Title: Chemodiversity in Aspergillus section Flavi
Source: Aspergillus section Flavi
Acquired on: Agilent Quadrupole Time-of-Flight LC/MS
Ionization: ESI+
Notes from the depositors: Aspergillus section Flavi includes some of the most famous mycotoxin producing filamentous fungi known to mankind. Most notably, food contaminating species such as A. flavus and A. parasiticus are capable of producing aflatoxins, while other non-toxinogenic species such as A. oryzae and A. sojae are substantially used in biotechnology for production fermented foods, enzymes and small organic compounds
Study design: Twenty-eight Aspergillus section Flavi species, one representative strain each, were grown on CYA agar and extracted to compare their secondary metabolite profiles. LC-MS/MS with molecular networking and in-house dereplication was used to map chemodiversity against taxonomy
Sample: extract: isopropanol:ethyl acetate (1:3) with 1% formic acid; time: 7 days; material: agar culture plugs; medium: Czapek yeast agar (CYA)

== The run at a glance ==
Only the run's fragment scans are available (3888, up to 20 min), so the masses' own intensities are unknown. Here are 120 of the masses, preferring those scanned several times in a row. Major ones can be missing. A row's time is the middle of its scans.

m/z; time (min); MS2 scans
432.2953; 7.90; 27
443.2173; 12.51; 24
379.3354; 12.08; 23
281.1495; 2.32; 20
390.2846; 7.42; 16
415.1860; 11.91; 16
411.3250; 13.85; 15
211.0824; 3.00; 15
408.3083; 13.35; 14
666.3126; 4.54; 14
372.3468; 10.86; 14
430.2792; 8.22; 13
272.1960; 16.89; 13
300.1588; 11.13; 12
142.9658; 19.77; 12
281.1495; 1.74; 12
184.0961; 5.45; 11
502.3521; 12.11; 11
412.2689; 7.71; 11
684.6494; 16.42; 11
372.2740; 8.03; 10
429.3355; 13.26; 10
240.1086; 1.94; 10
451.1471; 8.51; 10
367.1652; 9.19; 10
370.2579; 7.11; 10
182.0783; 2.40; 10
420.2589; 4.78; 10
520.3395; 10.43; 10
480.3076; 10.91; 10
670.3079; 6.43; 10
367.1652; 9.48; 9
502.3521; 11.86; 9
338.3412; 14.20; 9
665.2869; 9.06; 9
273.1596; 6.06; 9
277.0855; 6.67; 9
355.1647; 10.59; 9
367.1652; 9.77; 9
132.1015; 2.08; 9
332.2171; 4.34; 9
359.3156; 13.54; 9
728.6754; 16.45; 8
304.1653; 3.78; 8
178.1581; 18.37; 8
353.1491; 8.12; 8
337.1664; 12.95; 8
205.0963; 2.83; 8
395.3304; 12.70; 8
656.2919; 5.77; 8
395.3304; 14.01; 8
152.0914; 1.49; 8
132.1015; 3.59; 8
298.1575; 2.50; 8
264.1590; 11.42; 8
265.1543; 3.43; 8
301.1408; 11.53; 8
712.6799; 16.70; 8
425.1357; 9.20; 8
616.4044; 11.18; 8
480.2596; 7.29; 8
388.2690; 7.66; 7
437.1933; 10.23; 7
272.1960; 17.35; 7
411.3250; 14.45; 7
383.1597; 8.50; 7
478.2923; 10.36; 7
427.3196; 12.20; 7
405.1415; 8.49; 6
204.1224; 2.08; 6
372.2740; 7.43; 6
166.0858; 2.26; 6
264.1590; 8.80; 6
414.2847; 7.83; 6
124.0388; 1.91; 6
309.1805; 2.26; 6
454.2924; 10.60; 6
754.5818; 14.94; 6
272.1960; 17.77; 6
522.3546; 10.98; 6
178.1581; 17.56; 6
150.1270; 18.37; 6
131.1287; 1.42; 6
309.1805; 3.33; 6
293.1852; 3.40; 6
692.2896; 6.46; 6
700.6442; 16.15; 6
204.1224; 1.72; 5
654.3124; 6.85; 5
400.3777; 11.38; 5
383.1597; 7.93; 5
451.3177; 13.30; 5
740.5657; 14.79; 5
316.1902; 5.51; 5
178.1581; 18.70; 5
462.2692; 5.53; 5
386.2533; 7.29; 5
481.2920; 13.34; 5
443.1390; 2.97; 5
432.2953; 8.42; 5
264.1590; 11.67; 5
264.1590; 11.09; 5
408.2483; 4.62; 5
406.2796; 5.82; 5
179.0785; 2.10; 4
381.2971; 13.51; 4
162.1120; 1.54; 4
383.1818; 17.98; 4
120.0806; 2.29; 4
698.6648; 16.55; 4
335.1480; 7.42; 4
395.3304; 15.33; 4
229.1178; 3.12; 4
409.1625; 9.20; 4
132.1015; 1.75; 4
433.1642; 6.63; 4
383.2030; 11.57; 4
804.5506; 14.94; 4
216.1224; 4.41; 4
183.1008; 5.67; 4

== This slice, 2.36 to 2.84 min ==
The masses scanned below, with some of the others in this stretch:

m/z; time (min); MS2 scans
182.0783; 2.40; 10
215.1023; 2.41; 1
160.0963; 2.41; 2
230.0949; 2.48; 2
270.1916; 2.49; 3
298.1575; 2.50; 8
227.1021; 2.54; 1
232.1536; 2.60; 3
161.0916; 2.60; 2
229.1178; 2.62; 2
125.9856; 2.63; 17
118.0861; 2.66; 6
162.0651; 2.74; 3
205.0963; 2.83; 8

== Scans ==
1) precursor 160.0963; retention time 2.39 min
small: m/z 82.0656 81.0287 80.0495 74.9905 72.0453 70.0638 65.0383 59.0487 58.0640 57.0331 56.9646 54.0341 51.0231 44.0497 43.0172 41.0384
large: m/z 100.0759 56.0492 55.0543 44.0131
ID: Losses from the precursor: C2H4O2 to 100.0759. Fragments: 56.0492 C3H6N+, 55.0543 C4H7+. [M+H]+ of C7H13NO3, probably C2:0 N-Acyl 5-aminovaleric acid, CC(=O)NCCCCC(=O)O. Estimated probability 0.75. Likely class: Fatty Acyls.
Possible structures for C7H13NO3 [M+H]+ (probability):
C2:0 N-Acyl 5-aminovaleric acid, CC(=O)NCCCCC(=O)O (75%)
none of these (25%)

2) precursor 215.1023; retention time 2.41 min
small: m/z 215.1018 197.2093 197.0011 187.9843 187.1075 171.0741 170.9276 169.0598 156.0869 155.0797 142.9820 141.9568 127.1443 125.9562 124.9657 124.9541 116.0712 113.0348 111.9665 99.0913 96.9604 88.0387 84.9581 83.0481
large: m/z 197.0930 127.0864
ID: Losses from the precursor: C2H6O to 169.0598. C9H15N2O4+; most likely C9H14N2O4 as [M+H]+. No structure assigned. Estimated probability 0.90. Likely class: Carboxylic acids and derivatives. This scan alone may not settle the call.

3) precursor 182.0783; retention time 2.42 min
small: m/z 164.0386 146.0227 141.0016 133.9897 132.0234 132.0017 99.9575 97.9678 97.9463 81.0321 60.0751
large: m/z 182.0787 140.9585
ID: Elutes with scan 1, and the two masses fit one molecule, C7H13NO3, as [M+H]+ there and [M+Na]+ here. That would make the ion C7H13NNaO3+.

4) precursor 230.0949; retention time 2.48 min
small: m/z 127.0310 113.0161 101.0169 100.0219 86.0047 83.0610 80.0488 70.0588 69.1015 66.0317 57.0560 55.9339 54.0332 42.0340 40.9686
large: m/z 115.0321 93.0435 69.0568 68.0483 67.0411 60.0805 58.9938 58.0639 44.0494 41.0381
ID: Peaks explained: 60.0805 C3H10N+, 41.0381 C3H5+. The ion is C9H16N3O2S+. Estimated probability 1.00. Likely class: Carboxylic acids and derivatives.

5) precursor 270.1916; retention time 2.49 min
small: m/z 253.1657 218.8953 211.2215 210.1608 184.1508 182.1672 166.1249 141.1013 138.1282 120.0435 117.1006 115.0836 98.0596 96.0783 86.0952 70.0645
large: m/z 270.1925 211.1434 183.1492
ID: Assigned product ions: 211.1434 C11H19N2O2+, 183.1492 C10H19N2O+, 98.0596 C5H8NO+. C12H24N5O2+; most likely C12H23N5O2 as [M+H]+. No structure assigned. Estimated probability 0.97.
Possible structures for C12H23N5O2 [M+H]+ (probability):
cyclo(L-Leu-Arg), CC(C)CC1NC(=O)C(CCCNC(=N)N)NC1=O (44%)
CCC(C)C1NC(=O)C(CCCNC(=N)N)NC1=O (in silico) (7%)
none of these (49%)

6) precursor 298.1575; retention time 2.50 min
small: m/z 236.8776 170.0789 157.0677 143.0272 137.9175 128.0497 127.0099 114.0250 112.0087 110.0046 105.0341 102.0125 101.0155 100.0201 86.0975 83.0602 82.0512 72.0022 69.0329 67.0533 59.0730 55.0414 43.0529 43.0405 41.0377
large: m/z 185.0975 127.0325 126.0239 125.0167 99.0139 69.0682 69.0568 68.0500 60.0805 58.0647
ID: Assigned ions: 127.0325 C5H7N2S+, 125.0167 C5H5N2S+, 68.0500 C4H6N+, 60.0805 C3H10N+, 58.0647 C3H8N+, 41.0377 C3H5+. Tentative composition C14H24N3O2S+. Estimated probability 0.60.

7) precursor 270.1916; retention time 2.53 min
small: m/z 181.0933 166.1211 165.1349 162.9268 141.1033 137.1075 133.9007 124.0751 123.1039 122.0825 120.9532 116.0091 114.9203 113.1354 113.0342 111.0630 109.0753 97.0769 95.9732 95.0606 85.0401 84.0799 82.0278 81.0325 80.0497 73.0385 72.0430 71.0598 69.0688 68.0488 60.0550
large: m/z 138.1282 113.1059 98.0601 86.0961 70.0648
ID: [M+H]+ of C12H23N5O2; a weak lead is cyclo(L-Leu-Arg), CC(C)CC1NC(=O)C(CCCNC(=N)N)NC1=O or something close to it. Estimated probability 0.51. Likely class: Carboxylic acids and derivatives. This scan alone may not settle the call.
Possible structures for C12H23N5O2 [M+H]+ (probability):
cyclo(L-Leu-Arg), CC(C)CC1NC(=O)C(CCCNC(=N)N)NC1=O (39%)
CCC(C)C1NC(=O)C(CCCNC(=N)N)NC1=O (in silico) (6%)
none of these (55%)

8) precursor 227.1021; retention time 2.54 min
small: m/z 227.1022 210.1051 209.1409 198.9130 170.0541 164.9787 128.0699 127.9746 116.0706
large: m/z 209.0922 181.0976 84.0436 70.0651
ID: Losses from the precursor: H2O to 209.0922, CH2O2 to 181.0976. Fragments: 209.0922 C10H13N2O3+, 70.0651 C4H8N+. [M+H]+ of C10H14N2O4; a weak lead is Cyclo(Pro-Glu), O=C(O)CCC1NC(=O)C2CCCN2C1=O or something close to it. Estimated probability 0.60. Likely class: Carboxylic acids and derivatives.

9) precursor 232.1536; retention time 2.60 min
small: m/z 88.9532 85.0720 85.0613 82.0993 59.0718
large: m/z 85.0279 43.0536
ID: Assigned product ions: 85.0279 C4H5O2+, 43.0536 C3H7+. The ion is C11H22NO4+. Estimated probability 1.00. Likely class: Fatty Acyls.

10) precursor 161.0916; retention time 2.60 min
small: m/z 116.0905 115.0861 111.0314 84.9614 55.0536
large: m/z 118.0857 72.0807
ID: Losses from the precursor: HNCO to 118.0857, CH2O2 to 115.0861. [M+H]+ of C6H12N2O3, probably N-carbamoyl-valine, CC(C)C(NC(N)=O)C(=O)O. Estimated probability 0.79. Likely class: Carboxylic acids and derivatives.
Possible structures for C6H12N2O3 [M+H]+ (probability):
N-carbamoyl-valine, CC(C)C(NC(N)=O)C(=O)O (79%)
none of these (21%)

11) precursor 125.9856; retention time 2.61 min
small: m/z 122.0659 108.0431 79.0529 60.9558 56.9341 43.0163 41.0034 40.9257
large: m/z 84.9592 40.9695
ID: Likely inorganic or metal-containing ion. Estimated probability 0.80.

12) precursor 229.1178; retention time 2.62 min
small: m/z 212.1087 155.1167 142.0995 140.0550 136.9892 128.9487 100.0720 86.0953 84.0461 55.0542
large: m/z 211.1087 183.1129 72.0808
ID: Losses from the precursor: CH2O2 to 183.1129, C2H2O3 to 155.1167. The ion is C10H17N2O4+. Estimated probability 0.98. Likely class: Carboxylic acids and derivatives. This scan alone may not settle the call.
Possible structures for C10H16N2O4 [M+H]+ (probability):
Pyroglutamylvaline, CC(C)C(NC(=O)C1CCC(=O)N1)C(=O)O (26%)
3-(3,6-dioxo-5-propan-2-ylpiperazin-2-yl)propanoic acid, CC(C)C1NC(=O)C(CCC(=O)O)NC1=O (7%)
none of these (67%)

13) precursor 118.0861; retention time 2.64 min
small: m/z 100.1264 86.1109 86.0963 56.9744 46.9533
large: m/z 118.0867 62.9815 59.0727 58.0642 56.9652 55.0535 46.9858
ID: Fragments: 58.0642 C3H8N+, 55.0535 C4H7+. The ion is C5H12NO2+. Estimated probability 1.00. Likely class: Carboxylic acids and derivatives. Possibly formed in the source.

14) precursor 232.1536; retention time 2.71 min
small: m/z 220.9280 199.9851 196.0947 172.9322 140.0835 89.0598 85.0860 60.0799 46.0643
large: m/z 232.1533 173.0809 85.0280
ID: Assigned ions: 173.0809 C8H13O4+, 85.0280 C4H5O2+, 46.0643 C2H8N+. acylcarnitine; CAR 4:0; C11H21NO4; [M+H]+. The spectrum gives chain length, not branching or attachment site.

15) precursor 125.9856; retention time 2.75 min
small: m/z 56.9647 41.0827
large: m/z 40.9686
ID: Likely inorganic or metal-containing ion. Estimated probability 0.80.

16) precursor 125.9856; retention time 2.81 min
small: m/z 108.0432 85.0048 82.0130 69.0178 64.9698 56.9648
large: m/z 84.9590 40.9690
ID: Likely inorganic or metal-containing ion. Estimated probability 0.80.

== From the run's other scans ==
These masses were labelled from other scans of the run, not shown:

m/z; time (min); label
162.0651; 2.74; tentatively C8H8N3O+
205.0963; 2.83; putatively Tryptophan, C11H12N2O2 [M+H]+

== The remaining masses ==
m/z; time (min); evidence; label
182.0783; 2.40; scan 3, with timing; probably [M+Na]+ of the molecule that gives 160.0963 (likely C2:0 N-Acyl 5-aminovaleric acid)
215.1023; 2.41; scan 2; probably C9H14N2O4 [M+H]+
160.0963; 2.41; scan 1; likely C2:0 N-Acyl 5-aminovaleric acid, C7H13NO3 [M+H]+
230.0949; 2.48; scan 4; C9H16N3O2S+
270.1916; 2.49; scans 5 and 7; tentatively cyclo(L-Leu-Arg) or an isomer, C12H23N5O2 [M+H]+
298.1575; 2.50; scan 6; tentatively C14H24N3O2S+
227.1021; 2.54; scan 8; tentatively Cyclo(Pro-Glu) or an isomer, C10H14N2O4 [M+H]+
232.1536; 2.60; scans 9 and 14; CAR 4:0, C11H21NO4 [M+H]+
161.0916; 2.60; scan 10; likely N-carbamoyl-valine, C6H12N2O3 [M+H]+
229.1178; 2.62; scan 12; probably C10H17N2O4+
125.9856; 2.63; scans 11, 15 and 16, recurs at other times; probably an inorganic or metal-containing ion (perhaps background, or a peak's tail)
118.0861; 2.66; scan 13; C5H12NO2+

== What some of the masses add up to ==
- At 2.41 min, 2 masses probably come from one molecule, likely C2:0 N-Acyl 5-aminovaleric acid (C7H13NO3): 160.0963 [M+H]+ and 182.0783 [M+Na]+.